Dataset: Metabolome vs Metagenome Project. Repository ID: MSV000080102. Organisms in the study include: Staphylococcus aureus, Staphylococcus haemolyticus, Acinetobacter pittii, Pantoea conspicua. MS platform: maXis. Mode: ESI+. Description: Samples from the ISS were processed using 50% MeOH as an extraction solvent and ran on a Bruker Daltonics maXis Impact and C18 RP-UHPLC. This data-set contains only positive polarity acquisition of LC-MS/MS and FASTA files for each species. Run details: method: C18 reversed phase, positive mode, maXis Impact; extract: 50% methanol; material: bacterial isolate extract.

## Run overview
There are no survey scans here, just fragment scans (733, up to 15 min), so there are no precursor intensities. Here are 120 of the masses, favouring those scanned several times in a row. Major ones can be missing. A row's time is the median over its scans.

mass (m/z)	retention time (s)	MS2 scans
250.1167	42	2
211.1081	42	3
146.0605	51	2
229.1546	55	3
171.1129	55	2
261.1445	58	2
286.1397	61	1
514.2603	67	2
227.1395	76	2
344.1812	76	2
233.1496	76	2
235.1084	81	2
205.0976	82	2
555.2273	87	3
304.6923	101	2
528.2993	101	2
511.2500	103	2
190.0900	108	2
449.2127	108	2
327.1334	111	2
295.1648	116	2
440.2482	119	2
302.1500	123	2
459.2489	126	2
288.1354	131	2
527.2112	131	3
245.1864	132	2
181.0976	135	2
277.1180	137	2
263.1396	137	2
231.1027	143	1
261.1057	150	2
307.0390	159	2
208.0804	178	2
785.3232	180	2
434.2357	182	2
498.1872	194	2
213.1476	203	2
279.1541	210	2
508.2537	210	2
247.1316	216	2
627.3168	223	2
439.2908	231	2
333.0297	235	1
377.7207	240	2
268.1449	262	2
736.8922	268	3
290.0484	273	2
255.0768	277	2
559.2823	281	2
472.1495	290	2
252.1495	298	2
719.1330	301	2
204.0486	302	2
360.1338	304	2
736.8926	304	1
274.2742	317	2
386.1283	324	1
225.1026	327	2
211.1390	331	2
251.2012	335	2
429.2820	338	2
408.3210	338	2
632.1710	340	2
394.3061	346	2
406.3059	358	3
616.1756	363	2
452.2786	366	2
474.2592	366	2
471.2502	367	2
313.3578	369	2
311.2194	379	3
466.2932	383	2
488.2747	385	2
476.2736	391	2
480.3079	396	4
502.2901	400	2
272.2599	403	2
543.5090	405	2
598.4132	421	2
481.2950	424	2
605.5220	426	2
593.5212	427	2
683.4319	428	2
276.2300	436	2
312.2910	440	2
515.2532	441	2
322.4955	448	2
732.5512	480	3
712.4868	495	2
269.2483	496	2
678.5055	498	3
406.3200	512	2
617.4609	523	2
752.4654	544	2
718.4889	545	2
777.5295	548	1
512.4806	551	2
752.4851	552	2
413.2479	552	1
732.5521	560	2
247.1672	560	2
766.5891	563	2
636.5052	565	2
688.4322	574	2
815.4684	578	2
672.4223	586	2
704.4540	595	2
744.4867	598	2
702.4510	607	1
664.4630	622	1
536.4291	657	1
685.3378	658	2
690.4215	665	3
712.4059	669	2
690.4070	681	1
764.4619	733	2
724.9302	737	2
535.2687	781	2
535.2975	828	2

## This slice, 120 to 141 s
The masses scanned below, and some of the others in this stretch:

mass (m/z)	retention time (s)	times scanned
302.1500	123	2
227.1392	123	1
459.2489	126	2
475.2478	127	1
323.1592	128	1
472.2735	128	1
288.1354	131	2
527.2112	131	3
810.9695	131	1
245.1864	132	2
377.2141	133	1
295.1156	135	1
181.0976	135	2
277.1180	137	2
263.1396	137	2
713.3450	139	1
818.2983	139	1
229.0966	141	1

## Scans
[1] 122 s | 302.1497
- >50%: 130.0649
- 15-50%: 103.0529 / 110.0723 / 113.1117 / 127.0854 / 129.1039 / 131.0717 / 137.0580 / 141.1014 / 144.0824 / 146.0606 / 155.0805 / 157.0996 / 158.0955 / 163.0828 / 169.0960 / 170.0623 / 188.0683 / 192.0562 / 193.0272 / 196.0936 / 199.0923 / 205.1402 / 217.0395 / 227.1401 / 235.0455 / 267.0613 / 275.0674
Ion C16H20N3O3+, likely [M+H]+ of C16H19N3O3; structure open.

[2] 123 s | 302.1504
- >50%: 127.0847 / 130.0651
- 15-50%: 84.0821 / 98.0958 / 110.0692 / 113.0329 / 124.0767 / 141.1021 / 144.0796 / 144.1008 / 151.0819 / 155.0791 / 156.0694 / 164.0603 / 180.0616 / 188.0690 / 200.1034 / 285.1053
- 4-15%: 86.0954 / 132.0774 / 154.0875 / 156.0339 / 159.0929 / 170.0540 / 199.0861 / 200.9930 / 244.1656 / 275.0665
Tentative composition C16H20N3O3+. This scan alone may not settle the call.

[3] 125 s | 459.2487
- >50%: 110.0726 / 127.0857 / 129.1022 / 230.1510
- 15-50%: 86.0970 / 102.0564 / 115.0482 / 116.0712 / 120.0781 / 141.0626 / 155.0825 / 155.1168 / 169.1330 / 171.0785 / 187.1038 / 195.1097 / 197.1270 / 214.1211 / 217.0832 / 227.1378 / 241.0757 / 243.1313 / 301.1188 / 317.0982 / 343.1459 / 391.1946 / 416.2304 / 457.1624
Fragments with one fitting formula: 116.0712 C5H10NO2+, 86.0970 C5H12N+. Often a marker: 86.0970 (leucine or isoleucine immonium); isomers are possible.

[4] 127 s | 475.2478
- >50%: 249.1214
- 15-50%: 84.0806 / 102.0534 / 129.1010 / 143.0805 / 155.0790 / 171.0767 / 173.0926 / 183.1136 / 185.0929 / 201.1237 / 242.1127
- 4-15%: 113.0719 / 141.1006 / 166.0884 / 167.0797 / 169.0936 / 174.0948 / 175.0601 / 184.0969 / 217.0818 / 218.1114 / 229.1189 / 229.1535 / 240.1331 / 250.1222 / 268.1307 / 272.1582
Fragments with one fitting formula: 143.0805 C6H11N2O2+, 84.0806 C5H10N+. Often a marker: 84.0806 (lysine or pipecolate immonium); isomers are possible.

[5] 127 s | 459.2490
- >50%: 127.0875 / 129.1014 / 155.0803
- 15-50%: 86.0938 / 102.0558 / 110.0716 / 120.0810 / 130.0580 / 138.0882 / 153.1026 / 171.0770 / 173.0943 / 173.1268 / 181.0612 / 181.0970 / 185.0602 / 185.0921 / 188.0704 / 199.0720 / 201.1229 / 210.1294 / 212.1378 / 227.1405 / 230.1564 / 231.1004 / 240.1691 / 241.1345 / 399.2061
Fragments with one fitting formula: 153.1026 C8H13N2O+, 120.0810 C8H10N+, 102.0558 C4H8NO2+. Often a marker: 120.0810 (phenylalanine immonium); isomers are possible.

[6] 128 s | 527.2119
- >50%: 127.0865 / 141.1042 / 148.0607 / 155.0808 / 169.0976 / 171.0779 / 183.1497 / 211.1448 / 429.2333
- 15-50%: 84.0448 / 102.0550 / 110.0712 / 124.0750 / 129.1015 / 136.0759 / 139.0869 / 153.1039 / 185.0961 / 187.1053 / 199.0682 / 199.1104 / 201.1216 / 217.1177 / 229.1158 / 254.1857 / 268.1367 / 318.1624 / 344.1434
Losses from the precursor: H3PO4 to 429.2333. Fragments with one fitting formula: 139.0869 C7H11N2O+, 136.0759 C8H10NO+, 102.0550 C4H8NO2+, 84.0448 C4H6NO+. Often a marker: 136.0759 (tyrosine immonium), 84.0448 (glutamate or glutamine fragment); isomers are possible.

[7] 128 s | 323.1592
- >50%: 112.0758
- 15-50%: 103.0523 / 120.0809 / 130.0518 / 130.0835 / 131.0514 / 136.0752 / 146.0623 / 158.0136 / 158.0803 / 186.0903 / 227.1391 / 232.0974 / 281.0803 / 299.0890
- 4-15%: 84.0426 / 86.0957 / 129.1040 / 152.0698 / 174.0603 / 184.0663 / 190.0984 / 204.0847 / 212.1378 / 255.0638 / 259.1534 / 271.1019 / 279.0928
Candidate ion formulas, none certain: C16H23N2O5+ 0.11. Losses from the precursor: C8H13NO5 to 120.0809. Fragments with one fitting formula: 120.0809 C8H10N+, 112.0758 C6H10NO+, 86.0957 C5H12N+. Often a marker: 120.0809 (phenylalanine immonium); isomers are possible.

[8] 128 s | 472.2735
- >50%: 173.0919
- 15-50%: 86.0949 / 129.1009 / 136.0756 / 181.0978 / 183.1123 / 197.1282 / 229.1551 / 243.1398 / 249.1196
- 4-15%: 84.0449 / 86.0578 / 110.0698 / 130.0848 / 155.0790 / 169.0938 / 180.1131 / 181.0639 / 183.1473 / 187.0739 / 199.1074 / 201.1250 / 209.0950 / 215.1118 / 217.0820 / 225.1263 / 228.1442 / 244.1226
Fragments with one fitting formula: 84.0449 C4H6NO+.

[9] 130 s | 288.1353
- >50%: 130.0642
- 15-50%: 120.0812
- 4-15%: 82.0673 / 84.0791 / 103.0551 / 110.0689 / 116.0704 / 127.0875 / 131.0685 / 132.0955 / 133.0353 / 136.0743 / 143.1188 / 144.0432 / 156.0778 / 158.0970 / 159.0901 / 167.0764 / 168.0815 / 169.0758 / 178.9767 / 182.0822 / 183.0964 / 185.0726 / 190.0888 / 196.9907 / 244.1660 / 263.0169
Candidate ion formulas, none certain: C15H18N3O3+ 0.12. Fragments with one fitting formula: 168.0815 C12H10N+, 158.0970 C11H12N+, 130.0642 C9H8N+, 120.0812 C8H10N+, 116.0704 C5H10NO2+, 103.0551 C8H7+. Often a marker: 130.0642 (indole methylene), 120.0812 (phenylalanine immonium); isomers are possible.

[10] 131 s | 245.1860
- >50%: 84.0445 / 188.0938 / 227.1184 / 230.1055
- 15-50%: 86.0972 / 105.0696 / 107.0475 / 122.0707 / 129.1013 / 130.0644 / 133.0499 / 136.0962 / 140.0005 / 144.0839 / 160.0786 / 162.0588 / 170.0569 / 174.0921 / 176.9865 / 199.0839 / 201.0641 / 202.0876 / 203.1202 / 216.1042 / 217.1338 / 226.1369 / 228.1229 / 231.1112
Fragments with one fitting formula: 136.0962 C5H14NO3+, 86.0972 C5H12N+, 84.0445 C4H6NO+. Often a marker: 86.0972 (leucine or isoleucine immonium), 84.0445 (glutamate or glutamine fragment); isomers are possible.

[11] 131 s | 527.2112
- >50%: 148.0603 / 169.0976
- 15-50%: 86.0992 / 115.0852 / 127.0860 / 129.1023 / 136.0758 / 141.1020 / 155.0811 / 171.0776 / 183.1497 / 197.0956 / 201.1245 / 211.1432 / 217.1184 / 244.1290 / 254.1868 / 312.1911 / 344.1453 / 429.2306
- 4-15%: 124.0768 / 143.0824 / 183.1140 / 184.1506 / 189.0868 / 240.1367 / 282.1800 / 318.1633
Fragments with one fitting formula: 136.0758 C8H10NO+, 129.1023 C6H13N2O+. Often a marker: 136.0758 (tyrosine immonium); isomers are possible.

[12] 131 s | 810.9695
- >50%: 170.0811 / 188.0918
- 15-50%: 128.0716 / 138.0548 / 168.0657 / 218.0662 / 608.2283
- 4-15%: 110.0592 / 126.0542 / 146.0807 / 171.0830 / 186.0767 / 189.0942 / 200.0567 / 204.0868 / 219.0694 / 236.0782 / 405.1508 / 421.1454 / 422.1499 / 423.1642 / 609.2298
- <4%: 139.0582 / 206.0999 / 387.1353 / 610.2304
Fragments with one fitting formula: 168.0657 C8H10NO3+, 146.0807 C6H12NO3+.

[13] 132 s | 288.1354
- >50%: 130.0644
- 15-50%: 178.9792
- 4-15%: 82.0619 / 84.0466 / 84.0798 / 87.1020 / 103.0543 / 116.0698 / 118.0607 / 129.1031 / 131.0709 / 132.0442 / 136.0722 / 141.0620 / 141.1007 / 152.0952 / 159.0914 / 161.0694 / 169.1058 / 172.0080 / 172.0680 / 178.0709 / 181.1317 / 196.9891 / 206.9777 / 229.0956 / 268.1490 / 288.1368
Candidate ion formulas, none certain: C15H18N3O3+ 0.35. Fragments with one fitting formula: 159.0914 C10H11N2+, 131.0709 C6H11O3+, 130.0644 C9H8N+, 116.0698 C5H10NO2+, 103.0543 C8H7+, 84.0798 C5H10N+. Often a marker: 130.0644 (indole methylene); isomers are possible.

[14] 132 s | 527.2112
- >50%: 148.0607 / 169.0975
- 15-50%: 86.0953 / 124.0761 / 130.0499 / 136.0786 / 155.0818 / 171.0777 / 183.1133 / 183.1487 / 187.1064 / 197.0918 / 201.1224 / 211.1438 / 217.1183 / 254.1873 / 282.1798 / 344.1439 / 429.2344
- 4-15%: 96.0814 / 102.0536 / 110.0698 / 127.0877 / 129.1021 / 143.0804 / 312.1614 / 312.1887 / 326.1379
Losses from the precursor: H3PO4 to 429.2344. Fragments with one fitting formula: 130.0499 C5H8NO3+, 124.0761 C7H10NO+, 96.0814 C6H10N+.

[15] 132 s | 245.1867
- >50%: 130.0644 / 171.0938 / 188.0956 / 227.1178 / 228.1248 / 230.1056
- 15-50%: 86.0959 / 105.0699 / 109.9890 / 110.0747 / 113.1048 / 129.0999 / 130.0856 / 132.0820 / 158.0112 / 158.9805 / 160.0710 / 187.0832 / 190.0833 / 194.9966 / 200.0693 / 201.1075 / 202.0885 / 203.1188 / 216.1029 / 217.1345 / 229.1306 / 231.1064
Fragments with one fitting formula: 86.0959 C5H12N+.

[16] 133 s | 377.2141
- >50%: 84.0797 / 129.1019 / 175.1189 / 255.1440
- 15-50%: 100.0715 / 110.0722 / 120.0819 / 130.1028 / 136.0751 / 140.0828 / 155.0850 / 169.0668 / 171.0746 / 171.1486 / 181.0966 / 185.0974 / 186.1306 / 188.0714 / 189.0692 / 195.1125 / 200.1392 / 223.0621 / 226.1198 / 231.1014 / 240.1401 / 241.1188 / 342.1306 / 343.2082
Fragments with one fitting formula: 155.0850 C12H11+, 84.0797 C5H10N+. Often a marker: 84.0797 (lysine or pipecolate immonium); isomers are possible.

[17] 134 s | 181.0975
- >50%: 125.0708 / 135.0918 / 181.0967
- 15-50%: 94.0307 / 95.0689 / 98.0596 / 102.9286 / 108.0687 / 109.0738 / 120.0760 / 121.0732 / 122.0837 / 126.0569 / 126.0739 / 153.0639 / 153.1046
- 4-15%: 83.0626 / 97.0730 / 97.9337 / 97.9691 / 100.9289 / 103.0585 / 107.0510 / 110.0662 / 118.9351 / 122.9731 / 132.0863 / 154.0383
Ion formula C9H13N2O2+; adduct and structure open. Some main peaks are unassigned, so the spectrum may be mixed.

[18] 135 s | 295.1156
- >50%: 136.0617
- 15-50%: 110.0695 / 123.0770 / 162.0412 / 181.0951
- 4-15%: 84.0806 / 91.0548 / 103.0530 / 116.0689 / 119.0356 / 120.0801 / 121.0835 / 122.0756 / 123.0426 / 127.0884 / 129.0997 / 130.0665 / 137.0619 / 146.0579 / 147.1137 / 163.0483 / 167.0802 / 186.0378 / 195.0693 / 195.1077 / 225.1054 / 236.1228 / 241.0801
Ion C11H15N6O4+, likely [M+H]+ of C11H14N6O4; structure open. This scan alone may not settle the call. Confidence 0.88.
Annotated peaks:
  84.0806 C5H10N+
  91.0548 C7H7+
  119.0356 C5H3N4+ (C6H12N2O4 lost)
  120.0801 C8H10N+ (C3H5N5O4 lost)
  123.0770 C3H11N2O3+ (C8H4N4O lost)
  136.0617 C5H6N5+ (C6H9NO4 lost)
  162.0412 C6H4N5O+ (C5H11NO3 lost)
  181.0951 C7H11N5O+•
Candidates for C11H14N6O4 [M+H]+, with the chance of each:
  COC(=O)C(NC(=O)Nc1ncnc2nc[nH]c12)C(C)O (in silico): 17%
  other: 83%

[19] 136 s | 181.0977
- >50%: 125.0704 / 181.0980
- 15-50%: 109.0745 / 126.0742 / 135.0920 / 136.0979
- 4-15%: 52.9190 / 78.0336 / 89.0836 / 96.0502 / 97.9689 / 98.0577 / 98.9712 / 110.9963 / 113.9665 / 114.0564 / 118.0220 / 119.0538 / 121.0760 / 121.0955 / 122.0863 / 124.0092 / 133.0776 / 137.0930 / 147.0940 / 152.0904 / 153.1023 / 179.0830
Tentative composition C9H13N2O2+. Confidence 0.89.
Annotated peaks:
  78.0336 C5H4N+ (C4H9NO2 lost)
  121.0760 C7H9N2+ (C2H4O2 lost)
  125.0704 C6H9N2O+ (C3H4O lost)
  135.0920 C8H11N2+ (CH2O2 lost)
  153.1023 C8H13N2O+ (CO lost)
  181.0980 C9H13N2O2+ (precursor)

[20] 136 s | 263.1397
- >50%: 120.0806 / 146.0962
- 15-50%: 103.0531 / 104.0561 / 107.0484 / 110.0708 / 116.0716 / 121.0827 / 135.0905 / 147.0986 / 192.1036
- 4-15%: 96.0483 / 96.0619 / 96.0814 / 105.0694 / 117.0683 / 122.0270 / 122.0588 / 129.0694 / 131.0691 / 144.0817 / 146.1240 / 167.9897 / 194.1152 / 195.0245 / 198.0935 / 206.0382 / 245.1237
Ion C14H19N2O3+, likely [M+H]+ of C14H18N2O3; structure open. Confidence 0.95.
Annotated peaks:
  96.0814 C6H10N+ (C8H9NO3 lost)
  103.0531 C8H7+ (C6H12N2O3 lost)
  105.0694 C8H9+ (C6H10N2O3 lost)
  107.0484 C7H7O+ (C7H12N2O2 lost)
  120.0806 C8H10N+ (C6H9NO3 lost)
  129.0694 C10H9+ (C4H10N2O3 lost)
  131.0691 C6H11O3+ (C8H8N2 lost)
  135.0905 C8H11N2+ (C6H8O3 lost)
  146.0962 C10H12N+ (C4H7NO3 lost)

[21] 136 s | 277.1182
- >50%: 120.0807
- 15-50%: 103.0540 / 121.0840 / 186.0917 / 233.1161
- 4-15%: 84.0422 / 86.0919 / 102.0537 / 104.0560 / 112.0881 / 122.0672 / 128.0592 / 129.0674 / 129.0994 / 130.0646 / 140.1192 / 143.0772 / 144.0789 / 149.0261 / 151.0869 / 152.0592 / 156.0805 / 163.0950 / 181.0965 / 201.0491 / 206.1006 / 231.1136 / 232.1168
Ion C14H17N2O4+, likely [M+H]+ of C14H16N2O4; structure open. Confidence 0.82.
Annotated peaks:
  103.0540 C8H7+ (C6H10N2O4 lost)
  120.0807 C8H10N+ (C6H7NO4 lost)
  130.0646 C9H8N+ (C5H9NO4 lost)
  151.0869 C8H11N2O+ (C6H6O3 lost)
  156.0805 C11H10N+ (C3H7NO4 lost)
  181.0965 C9H13N2O2+ (C5H4O2 lost)
  186.0917 C12H12NO+ (C2H5NO3 lost)
  231.1136 C13H15N2O2+ (CH2O2 lost)

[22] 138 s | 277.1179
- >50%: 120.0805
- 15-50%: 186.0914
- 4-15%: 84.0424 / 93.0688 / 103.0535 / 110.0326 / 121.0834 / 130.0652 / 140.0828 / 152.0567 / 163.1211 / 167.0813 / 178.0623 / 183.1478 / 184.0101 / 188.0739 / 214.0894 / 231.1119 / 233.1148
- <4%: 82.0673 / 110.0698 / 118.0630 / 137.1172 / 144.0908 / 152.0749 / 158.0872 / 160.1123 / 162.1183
Ion C14H17N2O4+, likely [M+H]+ of C14H16N2O4; structure open. Confidence 0.92.
Annotated peaks:
  93.0688 C7H9+ (C7H8N2O4 lost)
  103.0535 C8H7+ (C6H10N2O4 lost)
  120.0805 C8H10N+ (C6H7NO4 lost)
  130.0652 C9H8N+ (C5H9NO4 lost)
  167.0813 C8H11N2O2+ (C6H6O2 lost)
  186.0914 C12H12NO+ (C2H5NO3 lost)
  231.1119 C13H15N2O2+ (CH2O2 lost)
Candidates for C14H18N2O5 [M+H-H2O]+, with the chance of each:
  Glutamylphenylalanine, NC(CCC(=O)NC(Cc1ccccc1)C(=O)O)C(=O)O: 10%
  other: 90%

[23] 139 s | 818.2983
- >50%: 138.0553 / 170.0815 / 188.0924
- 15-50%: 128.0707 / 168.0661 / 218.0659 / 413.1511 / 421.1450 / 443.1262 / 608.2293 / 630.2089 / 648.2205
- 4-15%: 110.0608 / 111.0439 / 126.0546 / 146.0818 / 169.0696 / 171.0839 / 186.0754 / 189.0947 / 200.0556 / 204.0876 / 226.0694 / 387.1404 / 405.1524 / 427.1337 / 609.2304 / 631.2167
Fragments with one fitting formula: 170.0815 C8H12NO3+, 168.0661 C8H10NO3+, 146.0818 C6H12NO3+, 138.0553 C7H8NO2+, 128.0707 C6H10NO2+, 110.0608 C6H8NO+.

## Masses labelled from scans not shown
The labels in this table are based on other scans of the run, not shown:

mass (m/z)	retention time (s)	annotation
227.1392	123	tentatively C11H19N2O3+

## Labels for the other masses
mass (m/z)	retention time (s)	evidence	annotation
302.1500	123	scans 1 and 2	probably C16H19N3O3 [M+H]+
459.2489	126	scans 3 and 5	no label
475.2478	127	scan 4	no label
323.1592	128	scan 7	no label
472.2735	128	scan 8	no label
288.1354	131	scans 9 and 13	no label
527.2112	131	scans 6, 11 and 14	no label
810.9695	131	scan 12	no label
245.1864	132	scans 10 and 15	no label
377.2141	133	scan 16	no label
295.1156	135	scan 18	probably C11H14N6O4 [M+H]+
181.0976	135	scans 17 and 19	probably C9H13N2O2+ (the spectrum may be mixed)
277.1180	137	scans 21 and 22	probably C14H16N2O4 [M+H]+
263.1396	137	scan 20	probably C14H18N2O3 [M+H]+
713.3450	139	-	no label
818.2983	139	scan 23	no label
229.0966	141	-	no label